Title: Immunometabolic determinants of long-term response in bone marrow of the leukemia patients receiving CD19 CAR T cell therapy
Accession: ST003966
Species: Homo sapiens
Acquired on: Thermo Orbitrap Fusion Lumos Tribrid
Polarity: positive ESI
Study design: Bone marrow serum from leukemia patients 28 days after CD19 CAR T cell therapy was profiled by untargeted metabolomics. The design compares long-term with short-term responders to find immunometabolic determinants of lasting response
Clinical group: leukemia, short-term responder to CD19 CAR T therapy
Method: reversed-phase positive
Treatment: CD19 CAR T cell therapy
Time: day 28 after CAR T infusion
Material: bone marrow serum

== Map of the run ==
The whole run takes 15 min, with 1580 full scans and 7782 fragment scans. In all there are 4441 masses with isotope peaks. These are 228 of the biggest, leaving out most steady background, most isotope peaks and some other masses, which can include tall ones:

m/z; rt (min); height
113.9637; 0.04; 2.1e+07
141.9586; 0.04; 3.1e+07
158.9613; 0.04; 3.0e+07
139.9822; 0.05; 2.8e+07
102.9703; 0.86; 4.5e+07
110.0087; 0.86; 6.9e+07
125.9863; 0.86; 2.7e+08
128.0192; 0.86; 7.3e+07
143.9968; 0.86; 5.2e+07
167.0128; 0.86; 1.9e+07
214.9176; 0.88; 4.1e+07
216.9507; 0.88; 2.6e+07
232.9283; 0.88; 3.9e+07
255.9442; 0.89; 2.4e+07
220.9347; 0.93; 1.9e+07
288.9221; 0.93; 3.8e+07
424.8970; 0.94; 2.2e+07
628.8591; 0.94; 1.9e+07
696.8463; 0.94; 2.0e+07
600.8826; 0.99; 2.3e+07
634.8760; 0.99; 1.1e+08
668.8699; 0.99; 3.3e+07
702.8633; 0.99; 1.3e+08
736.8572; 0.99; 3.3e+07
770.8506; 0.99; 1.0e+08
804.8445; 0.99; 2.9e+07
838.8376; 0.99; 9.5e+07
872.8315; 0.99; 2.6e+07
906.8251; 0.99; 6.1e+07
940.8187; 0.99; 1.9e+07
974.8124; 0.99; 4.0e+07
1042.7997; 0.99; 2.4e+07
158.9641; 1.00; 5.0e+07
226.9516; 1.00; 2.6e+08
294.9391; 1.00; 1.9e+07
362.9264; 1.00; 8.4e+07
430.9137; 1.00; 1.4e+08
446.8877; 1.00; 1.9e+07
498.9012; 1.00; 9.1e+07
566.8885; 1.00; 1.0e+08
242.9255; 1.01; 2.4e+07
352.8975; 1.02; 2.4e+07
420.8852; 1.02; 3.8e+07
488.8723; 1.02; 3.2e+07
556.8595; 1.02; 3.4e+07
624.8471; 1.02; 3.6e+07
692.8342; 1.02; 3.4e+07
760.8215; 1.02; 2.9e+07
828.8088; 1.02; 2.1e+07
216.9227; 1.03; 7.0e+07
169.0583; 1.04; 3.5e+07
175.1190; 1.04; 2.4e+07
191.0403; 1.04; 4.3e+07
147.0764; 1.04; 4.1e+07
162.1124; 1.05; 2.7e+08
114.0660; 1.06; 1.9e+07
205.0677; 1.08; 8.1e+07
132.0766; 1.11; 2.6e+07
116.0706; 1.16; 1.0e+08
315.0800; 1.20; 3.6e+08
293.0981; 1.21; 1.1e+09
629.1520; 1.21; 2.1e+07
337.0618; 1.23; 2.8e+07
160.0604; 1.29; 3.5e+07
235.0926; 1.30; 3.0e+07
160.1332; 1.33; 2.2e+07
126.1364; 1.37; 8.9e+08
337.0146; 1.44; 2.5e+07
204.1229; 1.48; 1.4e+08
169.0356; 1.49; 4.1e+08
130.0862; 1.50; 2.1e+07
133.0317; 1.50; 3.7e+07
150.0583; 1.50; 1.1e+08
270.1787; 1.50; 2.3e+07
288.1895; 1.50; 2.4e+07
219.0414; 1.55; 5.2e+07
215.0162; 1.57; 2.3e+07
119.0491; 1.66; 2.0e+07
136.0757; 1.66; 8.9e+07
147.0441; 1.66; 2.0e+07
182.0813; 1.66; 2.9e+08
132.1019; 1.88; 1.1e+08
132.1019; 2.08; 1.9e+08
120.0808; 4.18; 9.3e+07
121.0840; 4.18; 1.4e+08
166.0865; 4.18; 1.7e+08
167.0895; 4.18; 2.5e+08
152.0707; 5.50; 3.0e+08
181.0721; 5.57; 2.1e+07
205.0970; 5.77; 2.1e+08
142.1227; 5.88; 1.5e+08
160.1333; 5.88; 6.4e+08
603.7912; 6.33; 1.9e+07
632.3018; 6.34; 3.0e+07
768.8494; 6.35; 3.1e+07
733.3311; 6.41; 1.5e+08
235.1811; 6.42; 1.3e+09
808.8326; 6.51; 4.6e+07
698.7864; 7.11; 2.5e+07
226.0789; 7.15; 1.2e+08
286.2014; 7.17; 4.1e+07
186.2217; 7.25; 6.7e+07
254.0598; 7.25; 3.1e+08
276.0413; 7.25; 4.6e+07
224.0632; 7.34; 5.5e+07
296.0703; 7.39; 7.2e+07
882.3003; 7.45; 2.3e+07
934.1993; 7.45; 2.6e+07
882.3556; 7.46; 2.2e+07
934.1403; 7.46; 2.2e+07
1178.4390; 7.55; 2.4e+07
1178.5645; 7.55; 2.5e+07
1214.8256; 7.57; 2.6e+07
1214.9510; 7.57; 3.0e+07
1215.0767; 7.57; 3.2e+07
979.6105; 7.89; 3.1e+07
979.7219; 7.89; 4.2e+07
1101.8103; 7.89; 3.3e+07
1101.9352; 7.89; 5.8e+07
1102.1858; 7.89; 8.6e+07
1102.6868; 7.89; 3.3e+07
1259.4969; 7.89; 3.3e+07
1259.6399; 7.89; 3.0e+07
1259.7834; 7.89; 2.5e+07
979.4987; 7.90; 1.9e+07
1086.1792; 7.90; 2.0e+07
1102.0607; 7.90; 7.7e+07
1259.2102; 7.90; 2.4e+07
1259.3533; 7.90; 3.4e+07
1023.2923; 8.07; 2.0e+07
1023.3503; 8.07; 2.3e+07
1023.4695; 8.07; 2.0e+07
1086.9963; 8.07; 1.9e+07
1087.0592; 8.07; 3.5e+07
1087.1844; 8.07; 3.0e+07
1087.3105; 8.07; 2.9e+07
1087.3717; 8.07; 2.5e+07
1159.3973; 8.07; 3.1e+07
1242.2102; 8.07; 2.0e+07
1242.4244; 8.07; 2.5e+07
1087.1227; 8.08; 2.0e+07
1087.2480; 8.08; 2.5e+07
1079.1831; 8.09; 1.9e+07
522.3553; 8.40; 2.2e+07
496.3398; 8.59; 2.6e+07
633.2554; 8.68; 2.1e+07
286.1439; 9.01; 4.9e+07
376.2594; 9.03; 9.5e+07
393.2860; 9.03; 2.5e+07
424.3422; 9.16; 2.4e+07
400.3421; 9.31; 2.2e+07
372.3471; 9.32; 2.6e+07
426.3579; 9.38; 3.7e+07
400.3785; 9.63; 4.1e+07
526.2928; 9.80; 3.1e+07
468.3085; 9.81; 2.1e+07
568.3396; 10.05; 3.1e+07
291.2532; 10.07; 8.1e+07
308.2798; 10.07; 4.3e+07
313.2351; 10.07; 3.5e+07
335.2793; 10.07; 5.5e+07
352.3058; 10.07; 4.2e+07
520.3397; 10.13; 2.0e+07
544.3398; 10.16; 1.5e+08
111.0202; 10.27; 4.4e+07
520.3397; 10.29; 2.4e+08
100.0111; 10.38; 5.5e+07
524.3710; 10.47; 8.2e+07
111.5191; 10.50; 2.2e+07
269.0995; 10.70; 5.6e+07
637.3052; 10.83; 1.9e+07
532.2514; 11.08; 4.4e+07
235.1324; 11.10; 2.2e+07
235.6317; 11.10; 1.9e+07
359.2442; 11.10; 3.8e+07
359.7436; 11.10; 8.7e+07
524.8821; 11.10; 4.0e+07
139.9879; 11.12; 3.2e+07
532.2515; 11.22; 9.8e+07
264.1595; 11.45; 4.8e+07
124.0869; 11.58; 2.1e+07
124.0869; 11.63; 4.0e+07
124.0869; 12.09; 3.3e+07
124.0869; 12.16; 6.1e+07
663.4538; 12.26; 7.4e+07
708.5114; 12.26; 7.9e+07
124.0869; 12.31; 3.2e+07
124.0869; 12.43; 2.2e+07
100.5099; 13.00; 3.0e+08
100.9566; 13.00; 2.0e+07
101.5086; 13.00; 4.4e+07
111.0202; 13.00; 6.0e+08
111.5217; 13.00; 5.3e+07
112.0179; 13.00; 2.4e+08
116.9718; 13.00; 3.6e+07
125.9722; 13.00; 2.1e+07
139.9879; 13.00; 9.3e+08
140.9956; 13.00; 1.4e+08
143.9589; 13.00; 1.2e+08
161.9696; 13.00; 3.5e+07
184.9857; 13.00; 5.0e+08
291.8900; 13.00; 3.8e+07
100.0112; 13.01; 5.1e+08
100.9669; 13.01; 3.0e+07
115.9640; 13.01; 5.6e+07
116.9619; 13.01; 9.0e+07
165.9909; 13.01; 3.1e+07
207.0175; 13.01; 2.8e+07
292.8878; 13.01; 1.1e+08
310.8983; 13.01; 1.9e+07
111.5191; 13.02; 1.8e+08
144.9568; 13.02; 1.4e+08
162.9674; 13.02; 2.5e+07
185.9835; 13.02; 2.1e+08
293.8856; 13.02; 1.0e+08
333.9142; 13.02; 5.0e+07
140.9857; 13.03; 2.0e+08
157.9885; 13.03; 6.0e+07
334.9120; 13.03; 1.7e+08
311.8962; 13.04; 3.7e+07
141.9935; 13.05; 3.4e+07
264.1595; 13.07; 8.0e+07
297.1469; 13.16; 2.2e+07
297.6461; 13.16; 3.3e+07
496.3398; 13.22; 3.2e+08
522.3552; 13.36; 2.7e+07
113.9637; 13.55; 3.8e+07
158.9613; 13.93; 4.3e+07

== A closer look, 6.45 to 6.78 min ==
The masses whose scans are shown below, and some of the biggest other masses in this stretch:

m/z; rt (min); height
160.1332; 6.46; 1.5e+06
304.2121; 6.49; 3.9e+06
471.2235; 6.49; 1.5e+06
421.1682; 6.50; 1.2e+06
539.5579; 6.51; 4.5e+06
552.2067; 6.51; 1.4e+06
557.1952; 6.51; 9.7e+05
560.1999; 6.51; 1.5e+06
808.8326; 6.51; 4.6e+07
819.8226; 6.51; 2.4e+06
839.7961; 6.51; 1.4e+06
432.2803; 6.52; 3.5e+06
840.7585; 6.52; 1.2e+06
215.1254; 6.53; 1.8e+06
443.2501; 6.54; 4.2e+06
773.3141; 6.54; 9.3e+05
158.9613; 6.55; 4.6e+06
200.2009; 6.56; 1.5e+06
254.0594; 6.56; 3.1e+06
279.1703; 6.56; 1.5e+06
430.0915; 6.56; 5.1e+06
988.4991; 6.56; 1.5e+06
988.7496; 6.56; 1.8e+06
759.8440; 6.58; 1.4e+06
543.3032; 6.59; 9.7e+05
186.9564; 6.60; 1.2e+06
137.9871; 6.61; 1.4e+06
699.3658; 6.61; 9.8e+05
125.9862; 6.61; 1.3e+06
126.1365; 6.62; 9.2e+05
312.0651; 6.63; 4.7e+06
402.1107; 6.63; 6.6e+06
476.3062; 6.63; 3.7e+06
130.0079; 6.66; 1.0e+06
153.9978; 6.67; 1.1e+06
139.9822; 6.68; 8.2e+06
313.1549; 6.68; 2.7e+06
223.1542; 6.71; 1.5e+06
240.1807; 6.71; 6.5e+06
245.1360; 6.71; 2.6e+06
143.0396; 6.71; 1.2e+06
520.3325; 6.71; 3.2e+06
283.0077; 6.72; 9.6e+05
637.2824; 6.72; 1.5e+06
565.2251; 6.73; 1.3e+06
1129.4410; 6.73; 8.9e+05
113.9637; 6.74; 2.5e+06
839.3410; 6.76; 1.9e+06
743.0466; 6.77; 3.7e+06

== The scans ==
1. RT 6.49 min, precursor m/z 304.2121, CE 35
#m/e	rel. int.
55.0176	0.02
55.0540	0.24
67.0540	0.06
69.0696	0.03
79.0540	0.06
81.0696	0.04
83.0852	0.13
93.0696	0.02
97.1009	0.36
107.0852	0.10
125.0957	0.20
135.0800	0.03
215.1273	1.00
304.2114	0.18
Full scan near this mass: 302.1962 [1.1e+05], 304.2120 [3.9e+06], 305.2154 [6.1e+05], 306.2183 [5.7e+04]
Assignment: Precursor ion composition C15H30NO5+; no structure assigned.
Annotated peaks:
304.2114: precursor
215.1273: C11H19O4+ (loss of C4H11NO)
125.0957: C8H13O+ (loss of C7H17NO4)
107.0852: C8H11+
97.1009: C7H13+
83.0852: C6H11+
81.0696: C6H9+
79.0540: C6H7+
67.0540: C5H7+
55.0540: C4H7+

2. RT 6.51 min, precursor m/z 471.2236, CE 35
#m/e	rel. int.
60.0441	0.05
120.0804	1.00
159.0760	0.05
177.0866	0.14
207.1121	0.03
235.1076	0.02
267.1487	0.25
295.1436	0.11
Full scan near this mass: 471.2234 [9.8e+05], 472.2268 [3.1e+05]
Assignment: C24H31N4O6+; most likely C24H30N4O6 as [M+H]+. No structure assigned. (p = 1.00).
Candidates for C24H30N4O6 [M+H]+, with the chance of each:
CC(NC(=O)C(CO)NC(=O)C(Cc1ccccc1)NC(=O)C(N)Cc1ccccc1)C(=O)O (in silico), p=0.21
none of these, p=0.79
Annotated peaks:
295.1436: C18H19N2O2+ (loss of C6H12N2O4)
267.1487: C17H19N2O+
177.0866: C6H13N2O4+
159.0760: C6H11N2O3+
120.0804: C8H10N+
60.0441: C2H6NO+

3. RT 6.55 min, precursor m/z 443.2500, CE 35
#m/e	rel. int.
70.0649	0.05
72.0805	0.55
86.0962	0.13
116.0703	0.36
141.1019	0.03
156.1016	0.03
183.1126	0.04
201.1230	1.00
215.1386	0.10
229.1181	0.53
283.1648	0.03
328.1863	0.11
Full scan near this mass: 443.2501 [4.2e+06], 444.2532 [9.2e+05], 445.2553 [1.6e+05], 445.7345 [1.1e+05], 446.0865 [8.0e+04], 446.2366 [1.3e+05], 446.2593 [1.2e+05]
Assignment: C20H35N4O7+; most likely C20H34N4O7 as [M+H]+. No structure assigned. (p = 1.00).
Annotated peaks:
328.1863: C15H26N3O5+ (loss of C5H9NO2)
229.1181: C10H17N2O4+
215.1386: C10H19N2O3+
201.1230: C9H17N2O3+
116.0703: C5H10NO2+
86.0962: C5H12N+
72.0805: C4H10N+
70.0649: C4H8N+

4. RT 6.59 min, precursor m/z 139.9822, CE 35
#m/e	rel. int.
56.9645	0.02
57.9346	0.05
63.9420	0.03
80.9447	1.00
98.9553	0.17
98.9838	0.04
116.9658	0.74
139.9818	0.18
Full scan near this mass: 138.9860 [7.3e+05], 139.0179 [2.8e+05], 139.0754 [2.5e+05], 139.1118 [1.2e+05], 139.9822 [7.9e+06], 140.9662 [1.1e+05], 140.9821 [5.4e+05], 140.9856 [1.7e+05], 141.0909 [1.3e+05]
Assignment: Reads as inorganic or metal-containing ion. (p = 0.80)

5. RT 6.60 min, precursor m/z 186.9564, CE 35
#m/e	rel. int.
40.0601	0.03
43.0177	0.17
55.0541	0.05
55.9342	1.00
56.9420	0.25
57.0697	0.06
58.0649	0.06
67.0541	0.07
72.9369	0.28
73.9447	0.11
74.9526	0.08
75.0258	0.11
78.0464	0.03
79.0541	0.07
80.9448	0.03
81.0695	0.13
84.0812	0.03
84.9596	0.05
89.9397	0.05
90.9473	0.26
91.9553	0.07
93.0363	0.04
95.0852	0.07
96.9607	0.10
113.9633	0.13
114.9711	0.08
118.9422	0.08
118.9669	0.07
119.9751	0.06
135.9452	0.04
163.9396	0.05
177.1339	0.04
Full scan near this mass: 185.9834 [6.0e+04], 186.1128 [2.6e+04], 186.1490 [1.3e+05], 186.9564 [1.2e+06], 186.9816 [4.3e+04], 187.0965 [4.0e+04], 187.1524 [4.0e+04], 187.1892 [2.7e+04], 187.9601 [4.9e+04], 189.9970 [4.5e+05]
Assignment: Reads as inorganic or metal-containing ion. (p = 0.80)

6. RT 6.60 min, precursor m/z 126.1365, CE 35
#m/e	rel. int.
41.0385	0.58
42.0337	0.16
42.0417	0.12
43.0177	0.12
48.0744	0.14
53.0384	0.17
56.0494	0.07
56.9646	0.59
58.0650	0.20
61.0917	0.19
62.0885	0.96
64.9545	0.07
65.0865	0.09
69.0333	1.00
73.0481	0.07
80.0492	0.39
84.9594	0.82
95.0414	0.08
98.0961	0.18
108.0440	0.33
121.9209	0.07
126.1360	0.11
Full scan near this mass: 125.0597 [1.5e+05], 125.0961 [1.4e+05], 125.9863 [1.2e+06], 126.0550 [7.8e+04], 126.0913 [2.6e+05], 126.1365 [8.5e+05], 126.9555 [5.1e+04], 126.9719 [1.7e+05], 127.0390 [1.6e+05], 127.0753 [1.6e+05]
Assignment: Unknown. The spectrum may be mixed.

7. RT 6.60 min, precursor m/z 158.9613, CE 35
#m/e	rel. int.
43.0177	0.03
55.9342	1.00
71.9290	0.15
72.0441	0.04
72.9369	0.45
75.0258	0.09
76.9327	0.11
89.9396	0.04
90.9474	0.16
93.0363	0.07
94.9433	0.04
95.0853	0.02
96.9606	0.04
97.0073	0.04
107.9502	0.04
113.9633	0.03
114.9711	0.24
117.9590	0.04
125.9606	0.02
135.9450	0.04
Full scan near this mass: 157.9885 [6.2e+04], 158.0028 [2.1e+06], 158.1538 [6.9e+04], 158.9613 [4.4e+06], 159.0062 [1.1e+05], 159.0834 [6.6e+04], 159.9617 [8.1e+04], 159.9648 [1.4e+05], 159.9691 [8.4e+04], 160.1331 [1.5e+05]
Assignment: Reads as salt cluster ion. (p = 0.80)

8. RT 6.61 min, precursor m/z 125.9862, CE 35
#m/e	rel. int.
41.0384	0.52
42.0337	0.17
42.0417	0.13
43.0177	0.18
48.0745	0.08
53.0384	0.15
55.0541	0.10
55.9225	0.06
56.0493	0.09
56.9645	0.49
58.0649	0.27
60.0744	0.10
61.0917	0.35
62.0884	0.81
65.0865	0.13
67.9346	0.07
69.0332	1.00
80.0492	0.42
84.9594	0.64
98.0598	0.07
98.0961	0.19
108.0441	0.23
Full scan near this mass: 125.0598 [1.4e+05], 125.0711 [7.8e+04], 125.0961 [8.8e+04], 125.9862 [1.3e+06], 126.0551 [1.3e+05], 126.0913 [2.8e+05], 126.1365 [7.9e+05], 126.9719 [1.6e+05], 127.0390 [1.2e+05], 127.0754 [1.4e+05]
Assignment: No annotation. The spectrum may be mixed.

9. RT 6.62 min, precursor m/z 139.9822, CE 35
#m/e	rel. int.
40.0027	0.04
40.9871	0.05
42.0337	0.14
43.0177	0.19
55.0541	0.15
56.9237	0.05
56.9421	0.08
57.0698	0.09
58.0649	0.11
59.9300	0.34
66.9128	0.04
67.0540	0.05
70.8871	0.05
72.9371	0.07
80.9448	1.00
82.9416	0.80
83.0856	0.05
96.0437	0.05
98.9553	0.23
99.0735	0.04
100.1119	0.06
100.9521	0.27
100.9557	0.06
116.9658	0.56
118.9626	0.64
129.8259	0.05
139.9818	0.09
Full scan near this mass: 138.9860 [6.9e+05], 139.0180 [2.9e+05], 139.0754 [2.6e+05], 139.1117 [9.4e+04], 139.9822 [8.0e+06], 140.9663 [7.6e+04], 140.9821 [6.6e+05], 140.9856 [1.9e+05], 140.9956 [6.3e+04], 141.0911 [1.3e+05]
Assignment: Reads as inorganic or metal-containing ion. (p = 0.80)

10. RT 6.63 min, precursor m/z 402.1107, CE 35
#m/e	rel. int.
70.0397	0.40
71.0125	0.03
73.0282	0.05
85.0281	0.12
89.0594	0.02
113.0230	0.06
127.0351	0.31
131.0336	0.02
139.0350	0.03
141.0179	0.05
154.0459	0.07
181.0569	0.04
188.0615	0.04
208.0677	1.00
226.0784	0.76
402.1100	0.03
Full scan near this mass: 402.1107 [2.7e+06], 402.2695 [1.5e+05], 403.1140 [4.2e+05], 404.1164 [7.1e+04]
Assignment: C16H18F2N3O7+; most likely C16H17F2N3O7 as [M+H]+. No structure assigned. (p = 0.96).
Candidates for C16H17F2N3O7 [M+H]+, with the chance of each:
O=C(O)C1OC(OC(Cn2cncn2)c2ccc(F)cc2F)C(O)C(O)C1O (in silico), p=0.22
none of these, p=0.78
Annotated peaks:
402.1100: precursor
226.0784: C10H10F2N3O+ (loss of C6H8O6)
208.0677: C10H8F2N3+ (loss of C6H10O7)
181.0569: C9H7F2N2+
141.0179: C6H5O4+
113.0230: C5H5O3+
85.0281: C4H5O2+
73.0282: C3H5O2+

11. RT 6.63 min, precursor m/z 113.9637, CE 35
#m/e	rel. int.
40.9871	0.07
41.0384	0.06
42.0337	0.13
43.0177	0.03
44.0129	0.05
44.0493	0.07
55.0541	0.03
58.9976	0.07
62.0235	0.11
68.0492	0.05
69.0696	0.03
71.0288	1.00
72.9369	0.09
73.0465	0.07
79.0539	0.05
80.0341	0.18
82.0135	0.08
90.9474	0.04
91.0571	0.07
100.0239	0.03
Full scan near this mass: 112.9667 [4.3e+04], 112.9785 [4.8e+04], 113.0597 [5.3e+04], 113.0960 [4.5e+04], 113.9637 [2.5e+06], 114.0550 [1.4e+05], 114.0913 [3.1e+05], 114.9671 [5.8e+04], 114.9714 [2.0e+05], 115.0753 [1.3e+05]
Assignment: No confident match or formula.

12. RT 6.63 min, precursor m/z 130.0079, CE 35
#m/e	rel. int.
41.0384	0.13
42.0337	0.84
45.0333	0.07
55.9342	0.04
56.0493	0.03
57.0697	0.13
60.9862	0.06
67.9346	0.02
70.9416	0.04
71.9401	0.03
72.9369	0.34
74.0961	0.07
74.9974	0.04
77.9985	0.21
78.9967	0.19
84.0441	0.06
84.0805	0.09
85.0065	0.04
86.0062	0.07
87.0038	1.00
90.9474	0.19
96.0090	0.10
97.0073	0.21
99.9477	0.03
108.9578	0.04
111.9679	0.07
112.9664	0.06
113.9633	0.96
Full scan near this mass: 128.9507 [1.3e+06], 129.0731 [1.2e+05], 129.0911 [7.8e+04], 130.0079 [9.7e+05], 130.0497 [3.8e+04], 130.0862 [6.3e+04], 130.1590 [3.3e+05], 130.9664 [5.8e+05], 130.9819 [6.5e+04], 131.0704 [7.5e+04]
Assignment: Fragments with one fitting formula: 42.0337 C2H4N+.

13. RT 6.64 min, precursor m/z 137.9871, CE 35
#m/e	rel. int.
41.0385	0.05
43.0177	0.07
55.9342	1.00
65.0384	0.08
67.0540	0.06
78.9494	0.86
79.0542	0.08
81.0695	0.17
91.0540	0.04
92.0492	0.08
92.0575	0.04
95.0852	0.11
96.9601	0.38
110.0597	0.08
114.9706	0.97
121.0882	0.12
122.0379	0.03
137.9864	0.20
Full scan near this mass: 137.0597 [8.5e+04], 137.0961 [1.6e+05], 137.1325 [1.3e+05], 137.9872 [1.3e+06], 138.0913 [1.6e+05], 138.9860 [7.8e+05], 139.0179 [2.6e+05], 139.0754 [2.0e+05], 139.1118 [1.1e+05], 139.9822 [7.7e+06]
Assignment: Fragments with one fitting formula: 43.0177 C2H3O+.

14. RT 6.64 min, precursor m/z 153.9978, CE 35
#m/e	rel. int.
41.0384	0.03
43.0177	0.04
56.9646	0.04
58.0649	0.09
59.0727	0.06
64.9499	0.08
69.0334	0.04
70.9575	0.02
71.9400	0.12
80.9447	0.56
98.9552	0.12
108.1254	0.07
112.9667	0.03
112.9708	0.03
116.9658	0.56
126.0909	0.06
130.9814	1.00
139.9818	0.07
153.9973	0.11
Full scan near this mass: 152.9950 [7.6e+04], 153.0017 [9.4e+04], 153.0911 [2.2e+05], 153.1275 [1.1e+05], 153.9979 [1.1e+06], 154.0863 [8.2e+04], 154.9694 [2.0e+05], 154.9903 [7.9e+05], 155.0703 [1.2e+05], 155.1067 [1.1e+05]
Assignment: Reads as inorganic or metal-containing ion. (p = 0.80)

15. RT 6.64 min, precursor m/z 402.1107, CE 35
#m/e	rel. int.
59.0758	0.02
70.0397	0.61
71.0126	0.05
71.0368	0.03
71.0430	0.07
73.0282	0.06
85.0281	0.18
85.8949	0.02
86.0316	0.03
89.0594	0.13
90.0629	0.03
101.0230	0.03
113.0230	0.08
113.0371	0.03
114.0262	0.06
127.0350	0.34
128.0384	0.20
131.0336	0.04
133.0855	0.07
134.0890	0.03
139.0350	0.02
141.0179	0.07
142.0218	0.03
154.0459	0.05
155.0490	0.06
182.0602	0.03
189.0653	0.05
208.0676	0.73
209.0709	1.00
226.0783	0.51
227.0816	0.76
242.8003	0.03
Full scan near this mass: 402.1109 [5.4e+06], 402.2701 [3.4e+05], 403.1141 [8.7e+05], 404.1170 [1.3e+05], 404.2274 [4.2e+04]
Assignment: C16H18F2N3O7+; most likely C16H17F2N3O7 as [M+H]+. No structure assigned. A better scan would help confirm this. (p = 0.90).
Candidates for C16H17F2N3O7 [M+H]+, with the chance of each:
O=C(O)C1OC(OC(Cn2cncn2)c2ccc(F)cc2F)C(O)C(O)C1O (in silico), p=0.18
none of these, p=0.82
Annotated peaks:
226.0783: C10H10F2N3O+ (loss of C6H8O6)
208.0676: C10H8F2N3+ (loss of C6H10O7)
189.0653: C10H9N2O2+
141.0179: C6H5O4+
133.0855: C6H13O3+
113.0230: C5H5O3+
89.0594: C4H9O2+
85.0281: C4H5O2+
73.0282: C3H5O2+
71.0126: C3H3O2+

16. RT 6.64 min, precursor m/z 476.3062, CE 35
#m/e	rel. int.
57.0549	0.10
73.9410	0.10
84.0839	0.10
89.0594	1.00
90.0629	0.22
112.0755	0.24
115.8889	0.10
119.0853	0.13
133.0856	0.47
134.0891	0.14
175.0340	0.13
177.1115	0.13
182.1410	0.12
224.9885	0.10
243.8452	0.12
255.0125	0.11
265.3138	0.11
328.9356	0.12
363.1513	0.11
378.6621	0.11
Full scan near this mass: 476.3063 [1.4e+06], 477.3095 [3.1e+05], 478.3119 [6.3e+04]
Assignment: Ion formula probably C20H46NO11+. (p = 0.73). Class: Organooxygen compounds.
Annotated peaks:
177.1115: C8H17O4+
133.0856: C6H13O3+
119.0853: C9H11+
89.0594: C4H9O2+

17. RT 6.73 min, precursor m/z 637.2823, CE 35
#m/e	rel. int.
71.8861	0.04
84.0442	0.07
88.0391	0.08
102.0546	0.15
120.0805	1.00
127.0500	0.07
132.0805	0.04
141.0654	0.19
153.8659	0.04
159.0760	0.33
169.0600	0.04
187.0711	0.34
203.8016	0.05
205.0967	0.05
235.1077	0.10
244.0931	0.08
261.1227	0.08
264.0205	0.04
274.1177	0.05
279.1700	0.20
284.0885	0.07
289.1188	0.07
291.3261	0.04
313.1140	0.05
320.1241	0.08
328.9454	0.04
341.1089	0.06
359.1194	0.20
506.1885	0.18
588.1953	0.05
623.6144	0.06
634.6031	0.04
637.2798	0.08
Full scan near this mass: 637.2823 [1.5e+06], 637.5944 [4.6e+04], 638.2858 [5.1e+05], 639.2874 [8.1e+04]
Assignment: C28H41N6O11+; most likely C28H40N6O11 as [M+H]+. No structure assigned. (p = 0.94).
Annotated peaks:
637.2798: precursor
359.1194: C13H19N4O8+
341.1089: C13H17N4O7+
320.1241: C15H18N3O5+
313.1140: C12H17N4O6+
289.1188: C16H13N6+
279.1700: C15H23N2O3+
274.1177: C14H16N3O3+
264.0205: C5H6N5O8+
261.1227: C14H17N2O3+
235.1077: C12H15N2O3+
205.0967: C11H13N2O2+
187.0711: C7H11N2O4+
159.0760: C6H11N2O3+
141.0654: C6H9N2O2+
132.0805: C9H10N+
127.0500: C5H7N2O2+
120.0805: C8H10N+
102.0546: C4H8NO2+
88.0391: C3H6NO2+
84.0442: C4H6NO+

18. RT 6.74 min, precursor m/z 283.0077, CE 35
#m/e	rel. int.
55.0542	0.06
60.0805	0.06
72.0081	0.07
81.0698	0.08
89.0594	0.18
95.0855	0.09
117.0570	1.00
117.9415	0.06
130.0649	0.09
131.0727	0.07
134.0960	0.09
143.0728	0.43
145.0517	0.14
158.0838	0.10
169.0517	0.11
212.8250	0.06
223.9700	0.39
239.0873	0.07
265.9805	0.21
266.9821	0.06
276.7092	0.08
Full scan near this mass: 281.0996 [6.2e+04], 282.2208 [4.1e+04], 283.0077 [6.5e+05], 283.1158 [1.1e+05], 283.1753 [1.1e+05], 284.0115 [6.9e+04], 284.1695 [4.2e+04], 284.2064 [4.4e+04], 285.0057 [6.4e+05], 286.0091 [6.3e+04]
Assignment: C11H12BrN2O2+; most likely C11H11BrN2O2 as [M+H]+. No structure assigned. (p = 0.98).
Candidates for C11H11BrN2O2 [M+H]+, with the chance of each:
5-Bromo-tryptophan, NC(Cc1c[nH]c2ccc(Br)cc12)C(=O)O, p=0.25
2-amino-3-(6-bromo-1H-indol-3-yl)propanoic acid, NC(Cc1c[nH]c2cc(Br)ccc12)C(=O)O, p=0.15
none of these, p=0.60
Annotated peaks:
265.9805: C11H9BrNO2+ (loss of NH3)
223.9700: C9H7BrNO+ (loss of C2H5NO)
169.0517: C11H7NO+•
158.0838: C10H10N2+•
145.0517: C9H7NO+•
143.0728: C10H9N+•
134.0960: C9H12N+ (loss of C2BrNO2)
130.0649: C9H8N+ (loss of C2H4BrNO2)
117.0570: C8H7N+•
95.0855: C7H11+ (loss of C4HBrN2O2)
81.0698: C6H9+
72.0081: C2H2NO2+
55.0542: C4H7+

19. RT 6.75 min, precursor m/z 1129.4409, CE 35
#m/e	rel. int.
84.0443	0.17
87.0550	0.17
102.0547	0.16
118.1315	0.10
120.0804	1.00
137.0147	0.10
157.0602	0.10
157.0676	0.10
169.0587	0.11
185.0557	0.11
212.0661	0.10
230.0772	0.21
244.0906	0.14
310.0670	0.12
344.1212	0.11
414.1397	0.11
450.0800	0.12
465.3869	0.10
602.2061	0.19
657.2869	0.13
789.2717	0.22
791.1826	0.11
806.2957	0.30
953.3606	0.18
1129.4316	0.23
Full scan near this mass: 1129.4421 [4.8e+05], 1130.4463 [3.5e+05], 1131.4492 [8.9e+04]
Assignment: Fragments with one fitting formula: 157.0602 C6H9N2O3+, 120.0804 C8H10N+, 102.0547 C4H8NO2+, 87.0550 C3H7N2O+, 84.0443 C4H6NO+. Commonly read as 120.0804 (phenylalanine immonium), 84.0443 (glutamate or glutamine fragment), though other structures fit.

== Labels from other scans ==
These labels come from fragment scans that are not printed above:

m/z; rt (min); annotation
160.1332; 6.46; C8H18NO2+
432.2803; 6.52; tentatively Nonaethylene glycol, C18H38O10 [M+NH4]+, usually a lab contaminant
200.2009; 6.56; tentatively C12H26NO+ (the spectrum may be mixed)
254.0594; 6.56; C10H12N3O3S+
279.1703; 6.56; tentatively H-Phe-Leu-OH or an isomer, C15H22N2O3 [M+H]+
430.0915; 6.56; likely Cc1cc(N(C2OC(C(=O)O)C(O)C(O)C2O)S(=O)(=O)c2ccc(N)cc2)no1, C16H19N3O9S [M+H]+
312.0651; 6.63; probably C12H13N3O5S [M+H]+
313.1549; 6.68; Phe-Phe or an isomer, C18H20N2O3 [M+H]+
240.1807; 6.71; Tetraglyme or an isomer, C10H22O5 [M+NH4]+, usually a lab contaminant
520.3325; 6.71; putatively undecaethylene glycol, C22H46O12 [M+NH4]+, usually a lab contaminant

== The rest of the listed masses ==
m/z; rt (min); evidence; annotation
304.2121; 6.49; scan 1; C15H30NO5+
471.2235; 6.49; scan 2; probably C24H30N4O6 [M+H]+
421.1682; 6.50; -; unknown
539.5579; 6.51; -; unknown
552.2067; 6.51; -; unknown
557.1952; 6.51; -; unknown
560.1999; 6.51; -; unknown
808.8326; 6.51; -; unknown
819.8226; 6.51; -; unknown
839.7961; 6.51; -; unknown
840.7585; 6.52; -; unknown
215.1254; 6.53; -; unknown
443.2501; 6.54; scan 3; probably C20H34N4O7 [M+H]+
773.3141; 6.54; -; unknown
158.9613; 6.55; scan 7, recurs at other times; probably a salt cluster ion (perhaps background, or a peak's tail)
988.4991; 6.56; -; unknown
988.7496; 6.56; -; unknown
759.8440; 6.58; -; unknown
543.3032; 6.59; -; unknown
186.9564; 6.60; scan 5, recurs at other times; probably an inorganic or metal-containing ion (perhaps background, or a peak's tail)
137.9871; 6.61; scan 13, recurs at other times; unknown (perhaps background, or a peak's tail)
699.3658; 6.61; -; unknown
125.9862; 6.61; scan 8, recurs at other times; unknown (perhaps background, or a peak's tail)
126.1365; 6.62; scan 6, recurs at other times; unknown (perhaps background, or a peak's tail)
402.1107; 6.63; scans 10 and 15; probably C16H17F2N3O7 [M+H]+
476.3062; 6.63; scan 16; tentatively C20H46NO11+
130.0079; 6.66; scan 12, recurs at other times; unknown (perhaps background, or a peak's tail)
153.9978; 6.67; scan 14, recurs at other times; probably an inorganic or metal-containing ion (perhaps background, or a peak's tail)
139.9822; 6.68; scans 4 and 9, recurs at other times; probably an inorganic or metal-containing ion (perhaps background, or a peak's tail)
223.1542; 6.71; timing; probably [M+H]+ of the molecule that gives 240.1807 (Tetraglyme or an isomer), usually a lab contaminant
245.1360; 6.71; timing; probably [M+Na]+ of the molecule that gives 240.1807 (Tetraglyme or an isomer), usually a lab contaminant
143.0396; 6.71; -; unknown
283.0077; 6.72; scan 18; probably C11H11BrN2O2 [M+H]+
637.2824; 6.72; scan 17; probably C28H40N6O11 [M+H]+
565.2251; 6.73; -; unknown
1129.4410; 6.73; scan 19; unknown
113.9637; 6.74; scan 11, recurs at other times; unknown (perhaps background, or a peak's tail)
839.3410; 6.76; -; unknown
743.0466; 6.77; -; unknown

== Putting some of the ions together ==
- At 6.71 min, 3 masses probably come from one molecule, Tetraglyme or an isomer (C10H22O5), usually a lab contaminant: 240.1807 [M+NH4]+, 223.1542 [M+H]+ and 245.1360 [M+Na]+.